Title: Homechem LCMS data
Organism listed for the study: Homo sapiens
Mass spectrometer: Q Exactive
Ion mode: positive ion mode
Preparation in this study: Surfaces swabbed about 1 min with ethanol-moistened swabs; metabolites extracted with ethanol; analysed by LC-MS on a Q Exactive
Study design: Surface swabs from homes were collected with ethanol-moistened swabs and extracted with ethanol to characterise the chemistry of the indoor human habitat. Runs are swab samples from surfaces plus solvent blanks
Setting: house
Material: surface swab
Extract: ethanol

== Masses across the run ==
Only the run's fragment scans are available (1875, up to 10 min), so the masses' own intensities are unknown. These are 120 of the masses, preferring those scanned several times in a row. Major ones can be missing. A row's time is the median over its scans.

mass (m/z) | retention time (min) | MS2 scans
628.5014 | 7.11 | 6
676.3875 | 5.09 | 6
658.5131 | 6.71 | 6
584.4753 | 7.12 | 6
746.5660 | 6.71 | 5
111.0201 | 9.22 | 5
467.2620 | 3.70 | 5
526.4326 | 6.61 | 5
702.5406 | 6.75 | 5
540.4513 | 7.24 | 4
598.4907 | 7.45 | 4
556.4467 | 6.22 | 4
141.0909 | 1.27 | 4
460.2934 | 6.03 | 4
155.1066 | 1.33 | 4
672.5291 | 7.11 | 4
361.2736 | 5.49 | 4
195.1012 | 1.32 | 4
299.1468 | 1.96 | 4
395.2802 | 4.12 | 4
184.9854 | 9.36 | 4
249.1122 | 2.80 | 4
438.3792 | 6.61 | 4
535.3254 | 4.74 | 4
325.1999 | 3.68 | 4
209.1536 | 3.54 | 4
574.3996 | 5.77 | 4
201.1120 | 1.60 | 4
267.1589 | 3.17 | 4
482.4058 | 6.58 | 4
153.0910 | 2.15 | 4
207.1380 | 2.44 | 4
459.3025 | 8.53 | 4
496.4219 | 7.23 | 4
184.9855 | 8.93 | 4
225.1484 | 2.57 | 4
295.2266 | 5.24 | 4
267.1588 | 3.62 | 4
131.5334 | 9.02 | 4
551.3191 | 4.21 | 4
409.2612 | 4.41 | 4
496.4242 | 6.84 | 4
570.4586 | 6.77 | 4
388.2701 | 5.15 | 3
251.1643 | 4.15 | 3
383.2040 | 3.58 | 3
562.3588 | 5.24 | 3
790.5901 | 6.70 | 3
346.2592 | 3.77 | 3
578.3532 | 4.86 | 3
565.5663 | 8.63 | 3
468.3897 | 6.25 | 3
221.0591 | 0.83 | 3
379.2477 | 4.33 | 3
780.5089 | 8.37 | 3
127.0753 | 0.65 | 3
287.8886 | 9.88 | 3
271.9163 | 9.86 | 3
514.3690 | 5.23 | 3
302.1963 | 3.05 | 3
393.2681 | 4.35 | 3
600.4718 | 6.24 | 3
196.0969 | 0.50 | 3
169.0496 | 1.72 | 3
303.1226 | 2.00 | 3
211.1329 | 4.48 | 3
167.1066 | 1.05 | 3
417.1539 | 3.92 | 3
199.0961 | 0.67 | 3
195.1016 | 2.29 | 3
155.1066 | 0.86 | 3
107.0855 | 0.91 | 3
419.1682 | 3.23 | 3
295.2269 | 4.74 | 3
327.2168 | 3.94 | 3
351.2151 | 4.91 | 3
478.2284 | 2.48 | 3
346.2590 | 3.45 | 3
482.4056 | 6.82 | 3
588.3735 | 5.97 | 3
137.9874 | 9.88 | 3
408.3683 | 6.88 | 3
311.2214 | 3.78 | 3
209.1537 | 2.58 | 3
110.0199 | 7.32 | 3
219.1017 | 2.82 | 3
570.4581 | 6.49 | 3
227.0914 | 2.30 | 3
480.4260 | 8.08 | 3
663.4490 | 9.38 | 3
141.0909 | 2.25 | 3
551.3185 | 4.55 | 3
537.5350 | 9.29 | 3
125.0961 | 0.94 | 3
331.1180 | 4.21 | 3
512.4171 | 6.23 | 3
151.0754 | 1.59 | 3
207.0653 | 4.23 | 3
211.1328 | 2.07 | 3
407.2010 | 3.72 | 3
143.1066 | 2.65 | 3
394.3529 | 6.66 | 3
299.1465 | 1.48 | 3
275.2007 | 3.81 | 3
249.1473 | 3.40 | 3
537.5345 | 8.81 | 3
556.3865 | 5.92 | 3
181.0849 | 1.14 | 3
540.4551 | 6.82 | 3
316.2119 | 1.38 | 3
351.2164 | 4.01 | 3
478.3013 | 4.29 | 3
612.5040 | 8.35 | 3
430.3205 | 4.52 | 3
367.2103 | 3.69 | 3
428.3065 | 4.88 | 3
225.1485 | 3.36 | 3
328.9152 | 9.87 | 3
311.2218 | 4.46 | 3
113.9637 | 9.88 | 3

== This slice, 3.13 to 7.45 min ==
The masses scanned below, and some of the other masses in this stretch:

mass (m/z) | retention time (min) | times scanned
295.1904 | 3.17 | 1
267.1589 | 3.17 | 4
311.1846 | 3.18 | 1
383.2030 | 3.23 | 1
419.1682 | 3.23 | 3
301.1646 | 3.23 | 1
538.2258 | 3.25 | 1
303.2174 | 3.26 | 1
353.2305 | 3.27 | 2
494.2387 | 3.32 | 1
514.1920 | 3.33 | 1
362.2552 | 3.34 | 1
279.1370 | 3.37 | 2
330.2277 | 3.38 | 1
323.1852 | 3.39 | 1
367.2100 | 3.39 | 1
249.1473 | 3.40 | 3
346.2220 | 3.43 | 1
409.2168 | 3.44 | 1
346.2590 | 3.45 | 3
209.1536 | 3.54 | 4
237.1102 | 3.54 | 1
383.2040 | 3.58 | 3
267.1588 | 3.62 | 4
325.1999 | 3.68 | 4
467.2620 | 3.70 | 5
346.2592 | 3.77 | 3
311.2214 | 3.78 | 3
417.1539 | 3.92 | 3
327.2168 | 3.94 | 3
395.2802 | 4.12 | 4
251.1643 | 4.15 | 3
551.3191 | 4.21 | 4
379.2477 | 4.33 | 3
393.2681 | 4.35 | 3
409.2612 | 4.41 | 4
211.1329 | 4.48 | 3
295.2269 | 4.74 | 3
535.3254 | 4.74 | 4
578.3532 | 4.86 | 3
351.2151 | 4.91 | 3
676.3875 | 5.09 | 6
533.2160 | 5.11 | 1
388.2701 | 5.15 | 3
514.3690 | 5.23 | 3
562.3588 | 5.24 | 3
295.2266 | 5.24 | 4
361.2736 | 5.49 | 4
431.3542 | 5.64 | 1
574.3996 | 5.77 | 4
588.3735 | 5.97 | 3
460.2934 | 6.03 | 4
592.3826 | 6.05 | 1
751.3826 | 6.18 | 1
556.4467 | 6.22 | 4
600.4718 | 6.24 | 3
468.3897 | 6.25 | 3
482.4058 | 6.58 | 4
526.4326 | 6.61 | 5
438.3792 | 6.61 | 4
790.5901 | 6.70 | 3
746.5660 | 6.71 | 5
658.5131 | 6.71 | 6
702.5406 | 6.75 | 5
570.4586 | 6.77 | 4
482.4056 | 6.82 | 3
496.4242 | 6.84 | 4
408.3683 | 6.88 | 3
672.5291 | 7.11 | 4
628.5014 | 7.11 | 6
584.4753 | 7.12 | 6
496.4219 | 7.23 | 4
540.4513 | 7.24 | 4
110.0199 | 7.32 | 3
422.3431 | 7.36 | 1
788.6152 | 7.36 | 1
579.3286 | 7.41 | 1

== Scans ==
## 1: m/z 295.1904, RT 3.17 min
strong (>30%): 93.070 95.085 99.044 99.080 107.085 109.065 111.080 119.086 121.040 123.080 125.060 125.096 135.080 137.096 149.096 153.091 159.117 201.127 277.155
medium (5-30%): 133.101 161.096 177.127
Ion C17H27O4+, likely [M+H]+ of C17H26O4; structure open.
Peak assignments: m/z 93.070 C7H9+; m/z 95.085 C7H11+; m/z 99.044 C5H7O2+; m/z 99.080 C6H11O+; m/z 107.085 C8H11+; m/z 109.065 C7H9O+; m/z 111.080 C7H11O+; m/z 119.086 C9H11+; m/z 125.060 C7H9O2+; m/z 133.101 C10H13+; m/z 137.096 C9H13O+; m/z 149.096 C10H13O+; m/z 153.091 C9H13O2+; m/z 159.117 C12H15+; m/z 161.096 C11H13O+; m/z 177.127 C12H17O+; m/z 201.127 C14H17O+

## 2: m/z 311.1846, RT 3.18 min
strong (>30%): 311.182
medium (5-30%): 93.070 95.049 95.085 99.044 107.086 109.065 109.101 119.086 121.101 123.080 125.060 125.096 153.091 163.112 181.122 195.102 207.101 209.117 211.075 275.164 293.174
Likely calcium adduct ion: CaC11H31N2O5+.

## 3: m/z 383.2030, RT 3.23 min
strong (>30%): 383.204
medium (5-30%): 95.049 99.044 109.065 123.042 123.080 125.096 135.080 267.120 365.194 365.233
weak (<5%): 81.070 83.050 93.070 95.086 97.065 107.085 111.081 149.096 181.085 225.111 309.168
Tentative composition C18H32NaO7+. A better scan would help confirm this.
Peak assignments: m/z 81.070 C6H9+; m/z 83.050 C5H7O+; m/z 93.070 C7H9+; m/z 95.049 C6H7O+; m/z 95.086 C7H11+; m/z 97.065 C6H9O+; m/z 99.044 C5H7O2+; m/z 107.085 C8H11+; m/z 109.065 C7H9O+; m/z 111.081 C7H11O+; m/z 123.042 C5H8NaO2+; m/z 149.096 C10H13O+; m/z 225.111 C12H17O4+; m/z 267.120 C12H20NaO5+; m/z 309.168 C15H26NaO5+ (loss of C3H6O2); m/z 365.194 C18H30NaO6+ (loss of H2O); m/z 383.204 precursor

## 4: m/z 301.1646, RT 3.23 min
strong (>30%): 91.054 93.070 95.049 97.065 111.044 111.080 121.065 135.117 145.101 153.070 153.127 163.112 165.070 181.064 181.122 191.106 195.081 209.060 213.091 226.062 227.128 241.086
Tentative composition C15H25O6+. A better scan would help confirm this.
Peak assignments: m/z 91.054 C7H7+; m/z 93.070 C7H9+; m/z 95.049 C6H7O+; m/z 97.065 C6H9O+; m/z 111.044 C6H7O2+; m/z 111.080 C7H11O+; m/z 121.065 C8H9O+; m/z 135.117 C10H15+; m/z 145.101 C11H13+; m/z 153.070 C12H9+; m/z 153.127 C10H17O+; m/z 163.112 C11H15O+; m/z 165.070 C13H9+; m/z 181.122 C11H17O2+; m/z 191.106 C12H15O2+; m/z 213.091 C14H13O2+; m/z 227.128 C12H19O4+ (loss of C3H6O2)

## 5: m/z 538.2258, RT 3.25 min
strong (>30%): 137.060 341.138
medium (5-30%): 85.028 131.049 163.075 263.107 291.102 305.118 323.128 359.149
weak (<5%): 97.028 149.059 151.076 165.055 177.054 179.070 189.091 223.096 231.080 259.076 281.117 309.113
Tentatively Matairesinoside, COc1cc(CC2COC(=O)C2Cc2ccc(OC3OC(CO)C(O)C(O)C3O)c(OC)c2)ccc1O or a related isomer (C26H32O11, [M+NH4]+). Likely class: Lignan glycosides.
Peak assignments: m/z 85.028 C4H5O2+; m/z 131.049 C9H7O+; m/z 137.060 C8H9O2+; m/z 163.075 C10H11O2+; m/z 263.107 C18H15O2+; m/z 291.102 C19H15O3+; m/z 341.138 C20H21O5+; m/z 359.149 C20H23O6+

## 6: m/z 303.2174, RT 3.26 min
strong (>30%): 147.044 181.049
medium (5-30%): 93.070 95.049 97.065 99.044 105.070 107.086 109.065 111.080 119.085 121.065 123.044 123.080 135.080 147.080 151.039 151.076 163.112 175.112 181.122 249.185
Ion C16H31O5+, likely [M+H]+ of C16H30O5; structure open. A better scan would help confirm this.
Peak assignments: m/z 93.070 C7H9+; m/z 95.049 C6H7O+; m/z 97.065 C6H9O+; m/z 99.044 C5H7O2+; m/z 105.070 C8H9+; m/z 107.086 C8H11+; m/z 109.065 C7H9O+; m/z 111.080 C7H11O+; m/z 119.085 C9H11+; m/z 121.065 C8H9O+; m/z 123.044 C7H7O2+; m/z 147.080 C10H11O+; m/z 151.076 C9H11O2+; m/z 163.112 C11H15O+; m/z 249.185 C16H25O2+ (loss of 3 H2O)

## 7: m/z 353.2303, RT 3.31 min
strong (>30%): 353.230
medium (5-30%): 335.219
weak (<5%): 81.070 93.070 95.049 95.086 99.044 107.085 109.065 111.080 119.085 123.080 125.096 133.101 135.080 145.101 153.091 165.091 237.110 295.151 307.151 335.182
Tentatively the lipid FA 18:1;O3 (C18H34O5, [M+Na]+).
Peak assignments: m/z 81.070 C6H9+; m/z 93.070 C7H9+; m/z 95.049 C6H7O+; m/z 95.086 C7H11+; m/z 99.044 C5H7O2+; m/z 107.085 C8H11+; m/z 109.065 C7H9O+; m/z 111.080 C7H11O+; m/z 119.085 C9H11+; m/z 133.101 C10H13+; m/z 145.101 C11H13+; m/z 153.091 C9H13O2+; m/z 165.091 C10H13O2+; m/z 237.110 C11H18NaO4+; m/z 295.151 C14H24NaO5+ (loss of C4H10); m/z 335.219 C18H32NaO4+ (loss of H2O); m/z 353.230 precursor

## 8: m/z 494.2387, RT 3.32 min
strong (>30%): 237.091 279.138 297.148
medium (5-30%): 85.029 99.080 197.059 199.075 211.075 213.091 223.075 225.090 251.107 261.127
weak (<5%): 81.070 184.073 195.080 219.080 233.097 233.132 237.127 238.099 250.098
Tentatively OCC1OC(OC2CCc3ccc(O)c(c3)-c3cc(ccc3O)CCC(O)C2)C(O)C(O)C1O or a related isomer (C25H32O9, [M+NH4]+).
Peak assignments: m/z 85.029 C4H5O2+; m/z 99.080 C6H11O+; m/z 197.059 C13H9O2+; m/z 199.075 C13H11O2+; m/z 211.075 C14H11O2+; m/z 213.091 C14H13O2+; m/z 223.075 C15H11O2+; m/z 225.090 C15H13O2+; m/z 233.097 C17H13O+; m/z 237.091 C16H13O2+; m/z 251.107 C17H15O2+; m/z 261.127 C19H17O+; m/z 297.148 C19H21O3+
Possible structures for C25H32O9 [M+NH4]+ (probability): 0.26 OCC1OC(OC2CCc3ccc(O)c(c3)-c3cc(ccc3O)CCC(O)C2)C(O)C(O)C1O; 0.74 not listed

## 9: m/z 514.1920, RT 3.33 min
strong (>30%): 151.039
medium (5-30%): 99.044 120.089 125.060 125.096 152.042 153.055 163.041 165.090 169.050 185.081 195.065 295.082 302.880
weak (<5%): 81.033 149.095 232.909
Tentatively COc1cc(C(=O)OCC2OC(Oc3cc(OC)c(OC)c(OC)c3)C(O)C(O)C2O)ccc1O or a related isomer (C23H28O12, [M+NH4]+).
Peak assignments: m/z 81.033 C5H5O+; m/z 99.044 C5H7O2+; m/z 125.060 C7H9O2+; m/z 149.095 C10H13O+; m/z 151.039 C8H7O3+; m/z 153.055 C8H9O3+; m/z 165.090 C10H13O2+; m/z 169.050 C8H9O4+; m/z 185.081 C9H13O4+; m/z 195.065 C10H11O4+; m/z 295.082 C14H15O7+
Possible structures for C23H28O12 [M+NH4]+ (probability): 0.30 COc1cc(C(=O)OCC2OC(Oc3cc(OC)c(OC)c(OC)c3)C(O)C(O)C2O)ccc1O; 0.70 not listed

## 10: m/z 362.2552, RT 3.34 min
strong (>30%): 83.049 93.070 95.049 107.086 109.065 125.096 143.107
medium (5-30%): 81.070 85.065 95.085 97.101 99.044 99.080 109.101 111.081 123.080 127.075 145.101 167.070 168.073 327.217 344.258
Tentatively delta14-9-PhytoF, CCC(O)C=CC(O)C1CC(O)C(CCCCCCCC(=O)O)O1 or a related isomer (C18H32O6, [M+NH4]+).
Peak assignments: m/z 81.070 C6H9+; m/z 83.049 C5H7O+; m/z 85.065 C5H9O+; m/z 93.070 C7H9+; m/z 95.049 C6H7O+; m/z 95.085 C7H11+; m/z 97.101 C7H13+; m/z 99.044 C5H7O2+; m/z 99.080 C6H11O+; m/z 107.086 C8H11+; m/z 109.065 C7H9O+; m/z 109.101 C8H13+; m/z 111.081 C7H11O+; m/z 127.075 C7H11O2+; m/z 143.107 C8H15O2+; m/z 145.101 C11H13+; m/z 167.070 C9H11O3+; m/z 327.217 C18H31O5+ (loss of H2O + NH3)
Possible structures for C18H32O6 [M+NH4]+ (probability): 0.13 delta14-9-PhytoF, CCC(O)C=CC(O)C1CC(O)C(CCCCCCCC(=O)O)O1; 0.05 delta10-13-PhytoF, CCC1OC(C(O)C=CC(O)CCCCCCCC(=O)O)CC1O; 0.04 delta14-10-PhytoF, CCC(O)C=CC1OC(C(O)CCCCCCCC(=O)O)CC1O; 0.78 not listed

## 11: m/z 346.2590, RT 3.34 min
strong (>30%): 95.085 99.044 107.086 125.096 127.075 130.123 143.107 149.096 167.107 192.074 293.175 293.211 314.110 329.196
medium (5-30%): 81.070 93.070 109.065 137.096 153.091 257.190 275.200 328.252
Tentative composition C18H36NO5+.
Peak assignments: m/z 81.070 C6H9+; m/z 93.070 C7H9+; m/z 95.085 C7H11+; m/z 99.044 C5H7O2+; m/z 107.086 C8H11+; m/z 109.065 C7H9O+; m/z 127.075 C7H11O2+; m/z 137.096 C9H13O+; m/z 143.107 C8H15O2+; m/z 149.096 C10H13O+; m/z 153.091 C9H13O2+; m/z 167.107 C10H15O2+; m/z 257.190 C18H25O+; m/z 275.200 C18H27O2+; m/z 293.211 C18H29O3+ (loss of 2 H2O + NH3)

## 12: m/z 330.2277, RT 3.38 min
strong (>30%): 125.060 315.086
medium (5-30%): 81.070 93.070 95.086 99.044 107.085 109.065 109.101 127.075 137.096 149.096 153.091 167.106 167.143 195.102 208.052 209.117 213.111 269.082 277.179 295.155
Ion C17H32NO5+, likely [M+NH4]+ of C17H28O5; structure open. A better scan would help confirm this.
Peak assignments: m/z 81.070 C6H9+; m/z 93.070 C7H9+; m/z 95.086 C7H11+; m/z 99.044 C5H7O2+; m/z 107.085 C8H11+; m/z 109.065 C7H9O+; m/z 109.101 C8H13+; m/z 125.060 C7H9O2+; m/z 127.075 C7H11O2+; m/z 137.096 C9H13O+; m/z 149.096 C10H13O+; m/z 153.091 C9H13O2+; m/z 167.106 C10H15O2+; m/z 167.143 C11H19O+; m/z 213.111 C11H17O4+; m/z 277.179 C17H25O3+ (loss of 2 H2O + NH3)

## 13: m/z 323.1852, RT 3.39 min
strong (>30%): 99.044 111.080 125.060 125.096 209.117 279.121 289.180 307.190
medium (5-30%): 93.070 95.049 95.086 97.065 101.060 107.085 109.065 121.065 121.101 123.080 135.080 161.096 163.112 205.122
Ion formula C18H27O5+; adduct and structure open. A better scan would help confirm this.
Peak assignments: m/z 93.070 C7H9+; m/z 95.049 C6H7O+; m/z 95.086 C7H11+; m/z 97.065 C6H9O+; m/z 99.044 C5H7O2+; m/z 101.060 C5H9O2+; m/z 107.085 C8H11+; m/z 109.065 C7H9O+; m/z 111.080 C7H11O+; m/z 121.065 C8H9O+; m/z 125.060 C7H9O2+; m/z 161.096 C11H13O+; m/z 163.112 C11H15O+; m/z 205.122 C13H17O2+; m/z 209.117 C12H17O3+

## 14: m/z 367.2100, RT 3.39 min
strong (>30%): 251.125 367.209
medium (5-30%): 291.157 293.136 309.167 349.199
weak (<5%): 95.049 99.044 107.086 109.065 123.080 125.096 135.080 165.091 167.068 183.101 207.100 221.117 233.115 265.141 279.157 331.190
Comes out with scan 10, and the two masses fit one molecule, C18H32O6, as [M+NH4]+ there and [M+Na]+ here. That would make the ion C18H32NaO6+.
Peak assignments: m/z 99.044 C5H7O2+; m/z 167.068 C7H12NaO3+; m/z 233.115 C12H18NaO3+; m/z 251.125 C12H20NaO4+; m/z 265.141 C13H22NaO4+; m/z 291.157 C15H24NaO4+ (loss of C3H8O2); m/z 293.136 C14H22NaO5+ (loss of C4H10O); m/z 309.167 C15H26NaO5+ (loss of C3H6O); m/z 349.199 C18H30NaO5+ (loss of H2O); m/z 367.209 precursor

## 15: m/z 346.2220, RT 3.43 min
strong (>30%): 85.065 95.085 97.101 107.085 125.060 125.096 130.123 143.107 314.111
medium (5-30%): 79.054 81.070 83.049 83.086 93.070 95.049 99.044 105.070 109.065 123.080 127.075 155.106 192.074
Tentative composition C17H32NO6+. A better scan would help confirm this.
Peak assignments: m/z 79.054 C6H7+; m/z 81.070 C6H9+; m/z 83.049 C5H7O+; m/z 83.086 C6H11+; m/z 85.065 C5H9O+; m/z 93.070 C7H9+; m/z 95.049 C6H7O+; m/z 95.085 C7H11+; m/z 97.101 C7H13+; m/z 99.044 C5H7O2+; m/z 105.070 C8H9+; m/z 107.085 C8H11+; m/z 109.065 C7H9O+; m/z 125.060 C7H9O2+; m/z 127.075 C7H11O2+; m/z 143.107 C8H15O2+; m/z 155.106 C9H15O2+

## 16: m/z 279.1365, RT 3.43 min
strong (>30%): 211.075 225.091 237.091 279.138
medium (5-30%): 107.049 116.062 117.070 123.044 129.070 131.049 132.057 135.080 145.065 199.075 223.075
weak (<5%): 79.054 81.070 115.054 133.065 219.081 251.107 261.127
Ion C19H19O2+, likely [M+H]+ of C19H18O2; structure open.
Peak assignments: m/z 79.054 C6H7+; m/z 81.070 C6H9+; m/z 107.049 C7H7O+; m/z 115.054 C9H7+; m/z 117.070 C9H9+; m/z 123.044 C7H7O2+; m/z 129.070 C10H9+; m/z 131.049 C9H7O+; m/z 133.065 C9H9O+; m/z 145.065 C10H9O+; m/z 199.075 C13H11O2+ (loss of C6H8); m/z 211.075 C14H11O2+ (loss of C5H8); m/z 219.081 C16H11O+ (loss of C3H8O); m/z 223.075 C15H11O2+ (loss of C4H8); m/z 225.091 C15H13O2+ (loss of C4H6); m/z 237.091 C16H13O2+ (loss of C3H6); m/z 251.107 C17H15O2+ (loss of C2H4); m/z 261.127 C19H17O+ (loss of H2O); m/z 279.138 precursor

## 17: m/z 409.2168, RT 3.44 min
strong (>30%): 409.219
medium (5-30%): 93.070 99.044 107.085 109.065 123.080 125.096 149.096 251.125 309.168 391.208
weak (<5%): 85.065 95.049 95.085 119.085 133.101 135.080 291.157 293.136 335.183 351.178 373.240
Neutral losses: HCl to 373.240. Fragments with one fitting formula: 149.096 C10H13O+, 133.101 C10H13+, 119.085 C9H11+, 109.065 C7H9O+, 107.085 C8H11+, 99.044 C5H7O2+, 95.085 C7H11+, 95.049 C6H7O+, 93.070 C7H9+, 85.065 C5H9O+. No confident formula. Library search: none.

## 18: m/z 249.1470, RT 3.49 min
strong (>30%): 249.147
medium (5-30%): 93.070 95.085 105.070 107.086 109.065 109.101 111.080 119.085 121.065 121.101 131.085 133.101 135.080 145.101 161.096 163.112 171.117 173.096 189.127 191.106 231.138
Fragments with one fitting formula: 171.117 C13H15+, 163.112 C11H15O+, 145.101 C11H13+, 133.101 C10H13+, 131.085 C10H11+, 121.065 C8H9O+, 119.085 C9H11+, 111.080 C7H11O+, 109.101 C8H13+, 109.065 C7H9O+, 107.086 C8H11+, 105.070 C8H9+, 95.085 C7H11+, 93.070 C7H9+. No confident formula. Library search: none.

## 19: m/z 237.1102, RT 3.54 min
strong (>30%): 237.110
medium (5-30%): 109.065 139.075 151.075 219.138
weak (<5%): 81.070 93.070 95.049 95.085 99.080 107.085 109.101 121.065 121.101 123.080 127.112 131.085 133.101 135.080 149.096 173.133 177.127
Ion C11H18NaO4+, likely [M+Na]+ of C11H18O4; structure open. Another ion of the same compound would help confirm this.
Peak assignments: m/z 81.070 C6H9+; m/z 93.070 C7H9+; m/z 95.049 C6H7O+; m/z 95.085 C7H11+; m/z 99.080 C6H11O+; m/z 107.085 C8H11+; m/z 109.065 C7H9O+; m/z 109.101 C8H13+; m/z 121.065 C8H9O+; m/z 127.112 C8H15O+; m/z 131.085 C10H11+; m/z 133.101 C10H13+; m/z 139.075 C8H11O2+ (loss of C3H7NaO2); m/z 149.096 C10H13O+; m/z 151.075 C9H11O2+; m/z 237.110 precursor

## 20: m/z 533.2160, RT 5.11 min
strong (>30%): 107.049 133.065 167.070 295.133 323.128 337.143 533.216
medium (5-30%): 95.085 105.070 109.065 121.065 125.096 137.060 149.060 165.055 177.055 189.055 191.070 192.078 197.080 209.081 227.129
Fragments with one fitting formula: 121.065 C8H9O+, 109.065 C7H9O+, 107.049 C7H7O+, 105.070 C8H9+, 95.085 C7H11+. Candidate ion formulas, none certain: C31H33O8+ 0.28. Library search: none.

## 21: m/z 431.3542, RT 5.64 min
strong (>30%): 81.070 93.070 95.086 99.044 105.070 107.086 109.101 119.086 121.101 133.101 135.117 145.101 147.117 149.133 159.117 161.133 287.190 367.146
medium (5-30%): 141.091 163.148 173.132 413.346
Ion formula C28H47O3+; adduct and structure open.
Peak assignments: m/z 81.070 C6H9+; m/z 93.070 C7H9+; m/z 95.086 C7H11+; m/z 99.044 C5H7O2+; m/z 105.070 C8H9+; m/z 107.086 C8H11+; m/z 109.101 C8H13+; m/z 119.086 C9H11+; m/z 133.101 C10H13+; m/z 135.117 C10H15+; m/z 141.091 C8H13O2+; m/z 145.101 C11H13+; m/z 147.117 C11H15+; m/z 149.133 C11H17+; m/z 159.117 C12H15+; m/z 161.133 C12H17+; m/z 163.148 C12H19+; m/z 173.132 C13H17+

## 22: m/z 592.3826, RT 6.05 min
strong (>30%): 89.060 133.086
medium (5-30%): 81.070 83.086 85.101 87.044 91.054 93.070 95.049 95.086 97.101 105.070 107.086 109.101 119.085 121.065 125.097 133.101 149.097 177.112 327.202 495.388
Fragments with one fitting formula: 133.101 C10H13+, 133.086 C6H13O3+, 121.065 C8H9O+, 119.085 C9H11+, 109.101 C8H13+, 107.086 C8H11+, 105.070 C8H9+, 97.101 C7H13+, 95.086 C7H11+, 95.049 C6H7O+, 93.070 C7H9+, 91.054 C7H7+, 89.060 C4H9O2+, 87.044 C4H7O2+, 85.101 C6H13+, 83.086 C6H11+, 81.070 C6H9+. Candidate ion formulas, none certain: C31H55NNaO8+ 0.11. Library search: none.

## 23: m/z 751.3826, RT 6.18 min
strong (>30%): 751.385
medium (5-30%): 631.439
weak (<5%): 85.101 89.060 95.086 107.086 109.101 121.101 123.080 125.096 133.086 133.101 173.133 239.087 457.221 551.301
Fragments with one fitting formula: 133.086 C6H13O3+, 107.086 C8H11+, 95.086 C7H11+, 89.060 C4H9O2+. No confident formula. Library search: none.

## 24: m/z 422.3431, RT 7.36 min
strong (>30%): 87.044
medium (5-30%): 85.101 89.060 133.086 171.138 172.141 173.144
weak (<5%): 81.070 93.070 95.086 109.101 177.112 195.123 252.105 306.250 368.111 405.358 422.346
Fragments with one fitting formula: 171.138 C10H19O2+, 133.086 C6H13O3+, 89.060 C4H9O2+, 87.044 C4H7O2+, 85.101 C6H13+. No confident formula. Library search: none.

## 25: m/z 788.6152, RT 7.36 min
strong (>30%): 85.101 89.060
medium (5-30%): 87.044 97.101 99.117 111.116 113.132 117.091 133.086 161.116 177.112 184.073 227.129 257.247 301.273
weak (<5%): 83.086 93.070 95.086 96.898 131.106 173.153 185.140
Fragments with one fitting formula: 133.086 C6H13O3+, 113.132 C8H17+, 111.116 C8H15+, 99.117 C7H15+, 97.101 C7H13+, 89.060 C4H9O2+, 87.044 C4H7O2+, 85.101 C6H13+. No confident formula. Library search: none.

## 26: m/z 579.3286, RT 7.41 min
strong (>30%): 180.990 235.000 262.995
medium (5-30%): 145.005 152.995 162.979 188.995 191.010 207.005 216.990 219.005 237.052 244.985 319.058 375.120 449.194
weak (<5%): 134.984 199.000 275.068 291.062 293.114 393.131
Ion C28H52O10P+, likely [M+H]+ of C28H51O10P; structure open.
Peak assignments: m/z 145.005 C5H6O3P+; m/z 152.995 C3H6O5P+; m/z 162.979 C4H4O5P+; m/z 180.990 C4H6O6P+; m/z 188.995 C6H6O5P+; m/z 191.010 C6H8O5P+; m/z 207.005 C6H8O6P+; m/z 216.990 C7H6O6P+; m/z 219.005 C7H8O6P+; m/z 235.000 C7H8O7P+; m/z 237.052 C8H14O6P+; m/z 244.985 C8H6O7P+; m/z 262.995 C8H8O8P+; m/z 393.131 C16H26O9P+; m/z 449.194 C20H34O9P+
Possible structures for C28H51O10P [M+H]+ (probability): 0.18 CCCCOC(=O)CC(C(=O)OCCCC)P(=O)(OCCCC)C(CC(=O)OCCCC)C(=O)OCCCC (in silico); 0.82 not listed

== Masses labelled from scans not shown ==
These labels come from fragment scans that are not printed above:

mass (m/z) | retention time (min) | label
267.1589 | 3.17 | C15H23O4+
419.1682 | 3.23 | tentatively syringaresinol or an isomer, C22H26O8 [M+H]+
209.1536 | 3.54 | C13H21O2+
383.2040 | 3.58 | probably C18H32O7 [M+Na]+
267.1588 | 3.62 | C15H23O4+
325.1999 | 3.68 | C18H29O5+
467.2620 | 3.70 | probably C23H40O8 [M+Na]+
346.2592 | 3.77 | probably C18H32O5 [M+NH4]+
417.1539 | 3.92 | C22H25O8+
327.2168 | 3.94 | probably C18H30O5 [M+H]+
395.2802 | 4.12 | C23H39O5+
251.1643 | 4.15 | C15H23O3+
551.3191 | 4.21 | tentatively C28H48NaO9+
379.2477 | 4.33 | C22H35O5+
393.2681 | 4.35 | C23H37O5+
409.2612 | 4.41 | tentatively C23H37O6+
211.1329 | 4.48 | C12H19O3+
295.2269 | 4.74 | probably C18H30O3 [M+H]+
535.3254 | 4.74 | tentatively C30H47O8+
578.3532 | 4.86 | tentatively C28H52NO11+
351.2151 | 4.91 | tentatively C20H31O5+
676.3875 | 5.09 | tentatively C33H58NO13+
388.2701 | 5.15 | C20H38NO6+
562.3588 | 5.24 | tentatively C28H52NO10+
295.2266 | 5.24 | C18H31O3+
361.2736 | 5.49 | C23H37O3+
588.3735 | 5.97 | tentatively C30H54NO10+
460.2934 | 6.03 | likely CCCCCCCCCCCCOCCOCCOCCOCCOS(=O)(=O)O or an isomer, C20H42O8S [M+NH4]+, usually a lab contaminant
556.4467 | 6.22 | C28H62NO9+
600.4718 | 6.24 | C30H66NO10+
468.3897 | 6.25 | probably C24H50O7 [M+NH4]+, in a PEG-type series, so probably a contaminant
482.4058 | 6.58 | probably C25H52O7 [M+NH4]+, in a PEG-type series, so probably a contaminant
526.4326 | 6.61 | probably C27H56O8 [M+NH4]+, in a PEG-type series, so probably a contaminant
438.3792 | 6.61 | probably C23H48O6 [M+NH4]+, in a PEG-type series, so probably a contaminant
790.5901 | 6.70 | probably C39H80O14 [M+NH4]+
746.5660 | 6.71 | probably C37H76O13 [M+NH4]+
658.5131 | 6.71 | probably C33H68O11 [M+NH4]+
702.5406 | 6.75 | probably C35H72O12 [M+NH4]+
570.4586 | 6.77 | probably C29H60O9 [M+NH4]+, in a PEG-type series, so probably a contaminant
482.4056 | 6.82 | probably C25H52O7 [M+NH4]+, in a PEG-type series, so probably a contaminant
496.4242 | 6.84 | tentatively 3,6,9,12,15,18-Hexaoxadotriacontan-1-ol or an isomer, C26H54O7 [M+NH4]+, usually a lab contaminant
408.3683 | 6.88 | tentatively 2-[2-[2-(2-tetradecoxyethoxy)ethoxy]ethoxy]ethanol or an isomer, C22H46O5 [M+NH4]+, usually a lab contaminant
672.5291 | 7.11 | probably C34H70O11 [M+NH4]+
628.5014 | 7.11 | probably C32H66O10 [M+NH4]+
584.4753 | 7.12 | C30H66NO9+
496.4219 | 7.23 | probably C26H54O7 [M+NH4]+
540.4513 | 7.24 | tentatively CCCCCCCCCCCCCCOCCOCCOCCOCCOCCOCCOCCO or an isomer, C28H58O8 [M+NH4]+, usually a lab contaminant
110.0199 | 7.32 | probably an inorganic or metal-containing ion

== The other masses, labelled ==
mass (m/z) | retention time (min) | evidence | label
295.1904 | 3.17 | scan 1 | probably C17H26O4 [M+H]+
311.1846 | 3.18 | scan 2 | probably a calcium adduct ion
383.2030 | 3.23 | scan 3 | tentatively C18H32NaO7+
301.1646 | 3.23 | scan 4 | tentatively C15H25O6+
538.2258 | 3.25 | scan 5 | tentatively Matairesinoside or an isomer, C26H32O11 [M+NH4]+
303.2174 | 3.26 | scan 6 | probably C16H30O5 [M+H]+
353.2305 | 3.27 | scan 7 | tentatively FA 18:1;O3, C18H34O5 [M+Na]+
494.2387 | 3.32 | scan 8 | tentatively OCC1OC(OC2CCc3ccc(O)c(c3)-c3cc(ccc3O)CCC(O)C2)C(O)C(O)C1O or an isomer, C25H32O9 [M+NH4]+
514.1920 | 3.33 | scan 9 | tentatively COc1cc(C(=O)OCC2OC(Oc3cc(OC)c(OC)c(OC)c3)C(O)C(O)C2O)ccc1O or an isomer, C23H28O12 [M+NH4]+
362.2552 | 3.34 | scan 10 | tentatively delta14-9-PhytoF or an isomer, C18H32O6 [M+NH4]+
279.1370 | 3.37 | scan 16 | probably C19H18O2 [M+H]+
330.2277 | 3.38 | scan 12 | probably C17H28O5 [M+NH4]+
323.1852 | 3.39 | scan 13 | probably C18H27O5+
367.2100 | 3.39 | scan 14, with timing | probably [M+Na]+ of the molecule that gives 362.2552 (tentatively delta14-9-PhytoF or an isomer)
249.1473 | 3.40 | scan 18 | unassigned
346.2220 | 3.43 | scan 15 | tentatively C17H32NO6+
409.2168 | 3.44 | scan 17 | unassigned
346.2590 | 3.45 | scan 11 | tentatively C18H36NO5+
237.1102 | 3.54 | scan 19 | probably C11H18O4 [M+Na]+
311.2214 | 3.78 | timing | probably [M+H-H2O]+ of the molecule that gives 346.2592 (C18H32O5)
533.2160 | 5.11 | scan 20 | unassigned
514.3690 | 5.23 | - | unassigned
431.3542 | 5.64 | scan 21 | C28H47O3+
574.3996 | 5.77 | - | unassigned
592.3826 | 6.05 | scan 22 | unassigned
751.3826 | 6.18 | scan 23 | unassigned
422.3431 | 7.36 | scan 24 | unassigned
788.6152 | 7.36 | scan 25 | unassigned
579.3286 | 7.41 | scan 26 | probably C28H51O10P [M+H]+

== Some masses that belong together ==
- At 3.34 min, 2 masses probably come from one molecule, tentatively delta14-9-PhytoF or an isomer (C18H32O6): 362.2552 [M+NH4]+ and 367.2100 [M+Na]+.
- At 3.77 min, 2 masses probably come from one molecule, C18H32O5: 346.2592 [M+NH4]+ and 311.2214 [M+H-H2O]+.